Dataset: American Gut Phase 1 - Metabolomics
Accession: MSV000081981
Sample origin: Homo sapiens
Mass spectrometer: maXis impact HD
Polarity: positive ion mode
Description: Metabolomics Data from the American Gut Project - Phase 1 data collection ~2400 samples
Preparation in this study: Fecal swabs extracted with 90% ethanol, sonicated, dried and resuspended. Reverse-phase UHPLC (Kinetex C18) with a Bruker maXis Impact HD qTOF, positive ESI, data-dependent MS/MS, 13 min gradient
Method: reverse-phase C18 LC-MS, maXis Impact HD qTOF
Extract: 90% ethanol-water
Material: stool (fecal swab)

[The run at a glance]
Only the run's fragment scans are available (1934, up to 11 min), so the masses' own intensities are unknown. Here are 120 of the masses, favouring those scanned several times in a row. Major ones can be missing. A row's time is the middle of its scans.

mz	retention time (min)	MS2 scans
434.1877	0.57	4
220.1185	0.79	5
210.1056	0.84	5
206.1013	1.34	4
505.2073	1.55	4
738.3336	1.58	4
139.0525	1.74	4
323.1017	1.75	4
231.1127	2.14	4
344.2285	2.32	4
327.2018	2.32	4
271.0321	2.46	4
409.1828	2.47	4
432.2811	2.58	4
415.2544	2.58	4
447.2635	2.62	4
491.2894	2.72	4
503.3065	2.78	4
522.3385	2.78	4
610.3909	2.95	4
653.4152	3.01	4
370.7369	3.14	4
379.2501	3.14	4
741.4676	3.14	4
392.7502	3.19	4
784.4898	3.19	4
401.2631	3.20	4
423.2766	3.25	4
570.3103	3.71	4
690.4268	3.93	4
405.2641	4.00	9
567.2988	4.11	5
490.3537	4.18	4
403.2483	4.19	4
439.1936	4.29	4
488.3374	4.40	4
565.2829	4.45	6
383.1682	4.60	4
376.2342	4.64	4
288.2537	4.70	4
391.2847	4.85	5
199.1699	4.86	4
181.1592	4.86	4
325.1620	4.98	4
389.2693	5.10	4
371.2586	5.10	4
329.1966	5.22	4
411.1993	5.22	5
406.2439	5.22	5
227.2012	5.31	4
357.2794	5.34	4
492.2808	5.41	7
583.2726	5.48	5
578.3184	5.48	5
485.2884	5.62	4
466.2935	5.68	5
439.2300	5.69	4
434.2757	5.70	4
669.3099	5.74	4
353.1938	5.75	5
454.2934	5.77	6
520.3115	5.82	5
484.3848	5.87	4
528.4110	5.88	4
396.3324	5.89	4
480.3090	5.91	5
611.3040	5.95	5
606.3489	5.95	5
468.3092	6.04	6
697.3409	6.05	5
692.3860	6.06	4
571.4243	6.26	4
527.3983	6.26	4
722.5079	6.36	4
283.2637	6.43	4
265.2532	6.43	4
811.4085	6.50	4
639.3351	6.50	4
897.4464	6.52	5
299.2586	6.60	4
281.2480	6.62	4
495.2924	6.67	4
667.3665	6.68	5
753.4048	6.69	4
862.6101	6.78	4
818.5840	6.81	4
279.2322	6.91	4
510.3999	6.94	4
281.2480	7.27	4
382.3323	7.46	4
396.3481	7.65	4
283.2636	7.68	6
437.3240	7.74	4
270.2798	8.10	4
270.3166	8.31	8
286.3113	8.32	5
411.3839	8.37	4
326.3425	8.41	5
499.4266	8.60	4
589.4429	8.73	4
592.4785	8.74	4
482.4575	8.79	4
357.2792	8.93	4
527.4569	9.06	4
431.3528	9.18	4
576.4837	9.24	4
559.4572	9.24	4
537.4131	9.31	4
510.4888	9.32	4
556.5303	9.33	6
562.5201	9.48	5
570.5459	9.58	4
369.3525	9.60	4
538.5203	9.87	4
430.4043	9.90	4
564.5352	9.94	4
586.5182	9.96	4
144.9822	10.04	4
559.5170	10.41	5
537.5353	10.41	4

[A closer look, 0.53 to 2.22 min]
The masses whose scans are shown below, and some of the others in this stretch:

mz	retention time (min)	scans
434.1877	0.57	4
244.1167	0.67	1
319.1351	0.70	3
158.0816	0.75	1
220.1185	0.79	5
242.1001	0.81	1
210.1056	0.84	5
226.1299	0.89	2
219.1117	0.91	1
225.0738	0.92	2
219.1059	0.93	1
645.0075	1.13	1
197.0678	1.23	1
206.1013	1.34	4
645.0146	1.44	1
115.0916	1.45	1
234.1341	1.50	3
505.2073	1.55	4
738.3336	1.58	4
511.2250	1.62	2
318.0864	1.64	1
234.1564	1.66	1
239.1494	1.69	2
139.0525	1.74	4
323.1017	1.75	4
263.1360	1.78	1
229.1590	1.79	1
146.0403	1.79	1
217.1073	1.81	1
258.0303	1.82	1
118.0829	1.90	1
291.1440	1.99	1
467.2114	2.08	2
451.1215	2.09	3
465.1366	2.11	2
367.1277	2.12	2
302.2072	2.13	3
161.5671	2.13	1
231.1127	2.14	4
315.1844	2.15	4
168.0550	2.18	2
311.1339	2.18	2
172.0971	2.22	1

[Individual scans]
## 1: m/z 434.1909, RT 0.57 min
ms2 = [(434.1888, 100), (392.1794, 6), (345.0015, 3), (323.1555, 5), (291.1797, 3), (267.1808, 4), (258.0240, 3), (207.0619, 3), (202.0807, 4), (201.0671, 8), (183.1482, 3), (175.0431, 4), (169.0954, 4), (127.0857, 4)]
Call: Losses from the precursor: C2H2O to 392.1794.

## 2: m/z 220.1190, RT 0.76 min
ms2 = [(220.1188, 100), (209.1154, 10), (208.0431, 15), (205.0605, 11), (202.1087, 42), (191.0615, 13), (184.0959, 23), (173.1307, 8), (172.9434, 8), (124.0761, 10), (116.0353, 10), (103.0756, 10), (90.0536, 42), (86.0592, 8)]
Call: Losses from the precursor: H2O to 202.1087. The ion is C9H18NO5+. A better scan would help confirm this.

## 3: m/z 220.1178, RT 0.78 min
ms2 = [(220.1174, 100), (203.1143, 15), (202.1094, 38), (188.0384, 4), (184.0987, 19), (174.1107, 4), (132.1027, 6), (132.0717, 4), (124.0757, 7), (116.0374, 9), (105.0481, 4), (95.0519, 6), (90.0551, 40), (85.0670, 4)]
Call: The ion is C9H18NO5+. A better scan would help confirm this.

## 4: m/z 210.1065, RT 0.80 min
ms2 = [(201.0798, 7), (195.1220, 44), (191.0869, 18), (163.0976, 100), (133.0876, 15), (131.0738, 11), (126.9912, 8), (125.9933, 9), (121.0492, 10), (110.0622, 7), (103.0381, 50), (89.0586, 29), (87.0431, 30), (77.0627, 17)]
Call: No confident match or formula.

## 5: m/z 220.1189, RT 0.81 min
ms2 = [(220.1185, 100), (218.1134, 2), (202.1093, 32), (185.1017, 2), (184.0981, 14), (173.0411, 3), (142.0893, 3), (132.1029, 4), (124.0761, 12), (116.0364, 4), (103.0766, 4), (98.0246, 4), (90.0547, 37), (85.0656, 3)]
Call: Losses from the precursor: H2O to 202.1093, 2 H2O to 184.0981. [M+H]+ of C9H17NO5, probably pantothenic acid, CC(C)(CO)C(O)C(=O)NCCC(=O)O. Class: Organooxygen compounds. A better scan would help confirm this.
Ranked candidates for C9H17NO5 [M+H]+:
  pantothenic acid, CC(C)(CO)C(O)C(=O)NCCC(=O)O (0.85)
  not listed (0.15)

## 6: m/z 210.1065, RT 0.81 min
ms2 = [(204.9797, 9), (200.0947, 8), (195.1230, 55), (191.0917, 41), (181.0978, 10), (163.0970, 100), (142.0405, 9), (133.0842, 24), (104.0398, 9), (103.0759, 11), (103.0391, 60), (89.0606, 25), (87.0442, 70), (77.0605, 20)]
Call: Unknown.

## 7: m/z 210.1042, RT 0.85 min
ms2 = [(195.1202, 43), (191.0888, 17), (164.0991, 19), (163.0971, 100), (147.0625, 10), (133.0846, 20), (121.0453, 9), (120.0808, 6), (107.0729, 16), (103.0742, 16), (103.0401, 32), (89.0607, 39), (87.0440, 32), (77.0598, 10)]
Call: By mass alone: 120.0808 C8H10N+.

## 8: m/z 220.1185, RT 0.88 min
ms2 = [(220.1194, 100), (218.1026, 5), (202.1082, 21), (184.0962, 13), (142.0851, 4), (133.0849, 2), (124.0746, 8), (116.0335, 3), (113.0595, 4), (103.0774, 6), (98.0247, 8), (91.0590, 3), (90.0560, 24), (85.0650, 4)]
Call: Losses from the precursor: H2O to 202.1082. [M+H]+ of C9H17NO5, probably pantothenic acid, CC(C)(CO)C(O)C(=O)NCCC(=O)O. Class: Organooxygen compounds. A better scan would help confirm this.
Ranked candidates for C9H17NO5 [M+H]+:
  pantothenic acid, CC(C)(CO)C(O)C(=O)NCCC(=O)O (0.86)
  not listed (0.14)

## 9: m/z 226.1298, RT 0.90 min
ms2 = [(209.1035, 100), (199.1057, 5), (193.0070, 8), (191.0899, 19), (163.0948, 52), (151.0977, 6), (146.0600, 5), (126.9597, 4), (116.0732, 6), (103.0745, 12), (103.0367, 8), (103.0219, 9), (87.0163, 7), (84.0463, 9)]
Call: Losses from the precursor: NH3 to 209.1035. By mass alone: 151.0977 C7H11N4+.

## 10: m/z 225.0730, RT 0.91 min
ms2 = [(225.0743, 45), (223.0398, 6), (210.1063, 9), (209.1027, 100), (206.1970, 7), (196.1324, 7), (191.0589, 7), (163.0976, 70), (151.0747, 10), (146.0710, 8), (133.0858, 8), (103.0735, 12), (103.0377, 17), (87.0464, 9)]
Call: Tentative composition C9H14NaO5+. This ion alone may not settle the call. Some main peaks are unassigned, so the spectrum may be mixed.

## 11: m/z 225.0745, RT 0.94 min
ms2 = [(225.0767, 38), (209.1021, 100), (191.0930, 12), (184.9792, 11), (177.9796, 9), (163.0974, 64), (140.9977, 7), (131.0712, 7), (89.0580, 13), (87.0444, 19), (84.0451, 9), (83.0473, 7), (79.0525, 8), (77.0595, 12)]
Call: By mass alone: 87.0444 C4H7O2+, 77.0595 C3H9O2+.

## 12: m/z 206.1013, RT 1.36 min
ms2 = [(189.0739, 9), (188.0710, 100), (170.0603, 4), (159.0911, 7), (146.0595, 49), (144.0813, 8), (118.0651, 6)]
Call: By mass alone: 144.0813 C10H10N+, 118.0651 C8H8N+.

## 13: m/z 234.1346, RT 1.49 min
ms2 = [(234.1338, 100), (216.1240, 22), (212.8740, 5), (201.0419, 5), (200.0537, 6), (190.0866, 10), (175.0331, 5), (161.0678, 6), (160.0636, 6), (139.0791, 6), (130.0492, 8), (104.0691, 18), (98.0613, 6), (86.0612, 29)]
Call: Losses from the precursor: H2O to 216.1240. The ion is C10H20NO5+. A better scan would help confirm this.

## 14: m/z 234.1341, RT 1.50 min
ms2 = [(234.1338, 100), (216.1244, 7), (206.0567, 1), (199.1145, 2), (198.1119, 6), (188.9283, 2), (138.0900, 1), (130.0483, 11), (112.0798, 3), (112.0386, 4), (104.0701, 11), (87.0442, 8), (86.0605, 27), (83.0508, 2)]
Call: Losses from the precursor: H2O to 216.1244, 2 H2O to 198.1119. By mass alone: 87.0442 C4H7O2+, 86.0605 C4H8NO+.

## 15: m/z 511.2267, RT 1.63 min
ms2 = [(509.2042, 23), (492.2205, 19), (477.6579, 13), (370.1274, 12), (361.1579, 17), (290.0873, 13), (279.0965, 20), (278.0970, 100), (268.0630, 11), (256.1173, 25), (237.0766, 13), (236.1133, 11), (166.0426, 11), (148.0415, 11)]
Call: Unassigned.

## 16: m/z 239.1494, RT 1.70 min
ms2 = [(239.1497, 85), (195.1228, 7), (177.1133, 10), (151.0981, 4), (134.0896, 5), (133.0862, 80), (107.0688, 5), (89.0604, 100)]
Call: [M+H]+ of C10H22O6, probably pentaethylene glycol, OCCOCCOCCOCCOCCO. Class: Organooxygen compounds.
Ranked candidates for C10H22O6 [M+H]+:
  pentaethylene glycol, OCCOCCOCCOCCOCCO (0.75)
  not listed (0.25)

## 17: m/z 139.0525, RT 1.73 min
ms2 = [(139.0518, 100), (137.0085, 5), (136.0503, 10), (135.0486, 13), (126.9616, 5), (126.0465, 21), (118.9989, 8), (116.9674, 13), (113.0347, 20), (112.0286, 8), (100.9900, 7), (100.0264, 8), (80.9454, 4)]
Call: Not annotated.

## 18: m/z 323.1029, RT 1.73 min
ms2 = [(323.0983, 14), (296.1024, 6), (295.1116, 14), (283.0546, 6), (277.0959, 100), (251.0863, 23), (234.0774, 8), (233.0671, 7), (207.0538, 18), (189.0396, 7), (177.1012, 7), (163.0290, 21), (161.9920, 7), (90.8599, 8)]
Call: Reads as metal adduct ion.

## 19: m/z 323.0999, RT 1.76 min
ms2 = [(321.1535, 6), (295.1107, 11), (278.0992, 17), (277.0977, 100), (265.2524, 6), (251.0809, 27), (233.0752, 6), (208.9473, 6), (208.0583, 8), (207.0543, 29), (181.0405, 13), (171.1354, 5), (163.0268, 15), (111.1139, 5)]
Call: Reads as metal adduct ion.

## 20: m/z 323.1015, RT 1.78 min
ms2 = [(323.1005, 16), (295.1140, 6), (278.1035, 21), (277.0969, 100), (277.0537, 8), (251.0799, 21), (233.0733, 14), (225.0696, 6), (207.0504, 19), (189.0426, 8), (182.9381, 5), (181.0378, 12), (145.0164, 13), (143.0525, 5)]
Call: Reads as metal adduct ion.

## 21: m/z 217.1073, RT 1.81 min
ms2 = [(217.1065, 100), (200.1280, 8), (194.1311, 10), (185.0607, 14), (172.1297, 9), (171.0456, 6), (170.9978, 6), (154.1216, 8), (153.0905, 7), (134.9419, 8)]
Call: Losses from the precursor: CH2O2 + H2O to 153.0905. Tentative composition C10H17O5+. This ion alone may not settle the call.

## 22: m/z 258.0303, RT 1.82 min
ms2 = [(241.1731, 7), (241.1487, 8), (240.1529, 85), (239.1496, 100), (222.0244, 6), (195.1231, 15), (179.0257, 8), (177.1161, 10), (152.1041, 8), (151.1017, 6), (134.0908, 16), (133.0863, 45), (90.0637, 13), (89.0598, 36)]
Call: Unassigned.

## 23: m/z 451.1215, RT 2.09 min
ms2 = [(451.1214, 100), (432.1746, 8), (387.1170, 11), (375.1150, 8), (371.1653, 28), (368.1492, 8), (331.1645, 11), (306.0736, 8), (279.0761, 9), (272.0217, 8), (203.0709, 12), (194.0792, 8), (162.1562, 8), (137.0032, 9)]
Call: Losses from the precursor: SO3 to 371.1653.

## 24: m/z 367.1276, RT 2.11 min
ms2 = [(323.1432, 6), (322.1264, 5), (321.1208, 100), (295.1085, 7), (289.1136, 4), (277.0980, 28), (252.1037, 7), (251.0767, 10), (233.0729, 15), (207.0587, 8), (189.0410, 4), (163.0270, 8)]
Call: Likely formula C18H17F3N2O3 ([M+H]+, ion C18H18F3N2O3+). A better scan would help confirm this.
Ranked candidates for C18H17F3N2O3 [M+H]+:
  Ridogrel, O=C(O)CCCCON=C(c1cccnc1)c1cccc(C(F)(F)F)c1 (0.25)
  not listed (0.75)

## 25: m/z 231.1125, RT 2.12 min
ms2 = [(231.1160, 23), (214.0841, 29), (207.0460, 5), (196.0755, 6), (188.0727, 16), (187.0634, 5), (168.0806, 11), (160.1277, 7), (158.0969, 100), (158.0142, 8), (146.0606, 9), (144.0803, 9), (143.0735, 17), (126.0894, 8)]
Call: [M+H]+ of C13H14N2O2; best candidate, uncertain: Tetrahydroharman-3-carboxylic acid, CC1NC(C(=O)O)Cc2c1[nH]c1ccccc21. Class: Harmala alkaloids. A better scan would help confirm this.
Ranked candidates for C13H14N2O2 [M+H]+:
  Tetrahydroharman-3-carboxylic acid, CC1NC(C(=O)O)Cc2c1[nH]c1ccccc21 (0.68)
  not listed (0.32)

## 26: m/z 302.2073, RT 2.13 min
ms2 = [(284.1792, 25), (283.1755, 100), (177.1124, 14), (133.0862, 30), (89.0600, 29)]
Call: Likely magnesium adduct ion: MgC16H31O2Na+.

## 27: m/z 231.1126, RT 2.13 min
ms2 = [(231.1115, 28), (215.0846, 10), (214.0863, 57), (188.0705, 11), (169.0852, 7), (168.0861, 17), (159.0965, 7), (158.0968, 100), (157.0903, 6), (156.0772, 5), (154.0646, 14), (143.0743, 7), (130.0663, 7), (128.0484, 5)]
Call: Losses from the precursor: NH3 to 214.0863. [M+H]+ of C13H14N2O2, probably Tetrahydroharman-3-carboxylic acid, CC1NC(C(=O)O)Cc2c1[nH]c1ccccc21. Class: Harmala alkaloids. A better scan would help confirm this.
Ranked candidates for C13H14N2O2 [M+H]+:
  Tetrahydroharman-3-carboxylic acid, CC1NC(C(=O)O)Cc2c1[nH]c1ccccc21 (0.80)
  not listed (0.20)

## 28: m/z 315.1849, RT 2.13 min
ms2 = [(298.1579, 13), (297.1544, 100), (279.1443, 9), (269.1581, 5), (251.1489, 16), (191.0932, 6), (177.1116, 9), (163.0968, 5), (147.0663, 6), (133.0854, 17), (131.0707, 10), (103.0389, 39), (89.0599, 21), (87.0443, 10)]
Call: Likely magnesium adduct ion: MgC15H31O3S+.

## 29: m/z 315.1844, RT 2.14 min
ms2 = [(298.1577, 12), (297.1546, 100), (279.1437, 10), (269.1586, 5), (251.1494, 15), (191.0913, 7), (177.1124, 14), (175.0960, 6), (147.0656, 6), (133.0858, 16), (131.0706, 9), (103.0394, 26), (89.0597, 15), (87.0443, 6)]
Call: Likely magnesium adduct ion: MgC15H31O3S+.

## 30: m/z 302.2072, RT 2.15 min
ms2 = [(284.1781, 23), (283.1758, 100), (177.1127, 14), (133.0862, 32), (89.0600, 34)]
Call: Likely magnesium adduct ion: MgC16H31O2Na+.

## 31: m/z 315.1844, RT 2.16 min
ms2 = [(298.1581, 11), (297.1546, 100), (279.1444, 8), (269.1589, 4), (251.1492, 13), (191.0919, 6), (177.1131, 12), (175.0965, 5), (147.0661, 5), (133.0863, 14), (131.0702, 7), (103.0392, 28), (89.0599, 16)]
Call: Likely magnesium adduct ion: MgC15H31O3S+.

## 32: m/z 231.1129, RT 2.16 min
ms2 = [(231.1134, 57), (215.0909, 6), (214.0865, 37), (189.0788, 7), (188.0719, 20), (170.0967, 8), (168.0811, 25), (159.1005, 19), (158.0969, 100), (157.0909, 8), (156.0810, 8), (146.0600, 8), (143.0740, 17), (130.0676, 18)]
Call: Losses from the precursor: NH3 to 214.0865. [M+H]+ of C13H14N2O2, probably Tetrahydroharman-3-carboxylic acid, CC1NC(C(=O)O)Cc2c1[nH]c1ccccc21. Class: Harmala alkaloids. A better scan would help confirm this.
Ranked candidates for C13H14N2O2 [M+H]+:
  Tetrahydroharman-3-carboxylic acid, CC1NC(C(=O)O)Cc2c1[nH]c1ccccc21 (0.80)
  not listed (0.20)

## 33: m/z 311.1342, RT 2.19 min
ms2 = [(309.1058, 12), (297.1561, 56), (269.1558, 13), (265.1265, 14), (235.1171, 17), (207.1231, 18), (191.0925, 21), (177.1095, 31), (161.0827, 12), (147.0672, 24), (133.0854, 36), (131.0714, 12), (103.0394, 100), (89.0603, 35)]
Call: Losses from the precursor: C6H12O6 to 131.0714. Tentative composition C12H23O9+.

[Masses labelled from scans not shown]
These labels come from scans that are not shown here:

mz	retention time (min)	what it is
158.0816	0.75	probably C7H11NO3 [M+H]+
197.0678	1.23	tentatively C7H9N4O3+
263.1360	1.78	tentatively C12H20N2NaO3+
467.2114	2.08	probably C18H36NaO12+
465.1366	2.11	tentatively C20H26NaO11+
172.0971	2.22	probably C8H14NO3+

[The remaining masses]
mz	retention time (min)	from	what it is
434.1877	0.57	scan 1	unknown
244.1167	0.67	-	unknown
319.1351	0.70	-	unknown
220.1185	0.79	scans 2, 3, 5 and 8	likely pantothenic acid, C9H17NO5 [M+H]+
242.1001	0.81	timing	probably [M+Na]+ of the molecule that gives 220.1185 (likely pantothenic acid)
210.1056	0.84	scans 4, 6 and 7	unknown
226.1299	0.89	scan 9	unknown
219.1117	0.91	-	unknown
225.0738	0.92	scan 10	tentatively C9H14NaO5+ (the spectrum may be mixed)
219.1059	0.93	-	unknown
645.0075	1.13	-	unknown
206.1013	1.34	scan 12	unknown
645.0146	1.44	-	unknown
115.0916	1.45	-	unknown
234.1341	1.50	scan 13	probably C10H20NO5+
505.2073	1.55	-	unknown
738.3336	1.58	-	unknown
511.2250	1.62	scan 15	unknown
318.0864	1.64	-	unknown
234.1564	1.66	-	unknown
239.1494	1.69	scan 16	likely pentaethylene glycol, C10H22O6 [M+H]+, usually a lab contaminant
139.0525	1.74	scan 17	unknown
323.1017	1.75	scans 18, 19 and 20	probably a metal adduct ion
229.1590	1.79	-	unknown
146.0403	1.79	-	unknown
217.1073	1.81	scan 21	tentatively C10H17O5+
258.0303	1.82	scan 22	unknown
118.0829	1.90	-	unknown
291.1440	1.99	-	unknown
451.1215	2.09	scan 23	unknown
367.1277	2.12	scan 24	probably C18H17F3N2O3 [M+H]+
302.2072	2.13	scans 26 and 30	probably a magnesium adduct ion
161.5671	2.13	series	likely a PEG-type polymer or detergent, in a series with steps of C2H4O
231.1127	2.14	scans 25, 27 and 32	likely Tetrahydroharman-3-carboxylic acid, C13H14N2O2 [M+H]+
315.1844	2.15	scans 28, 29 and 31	probably a magnesium adduct ion
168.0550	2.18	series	likely a PEG-type polymer or detergent, in a series with steps of C2H4O
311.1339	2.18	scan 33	tentatively C12H23O9+

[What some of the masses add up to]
- At 0.79 min, 2 masses probably come from one molecule, likely pantothenic acid (C9H17NO5): 220.1185 [M+H]+ and 242.1001 [M+Na]+.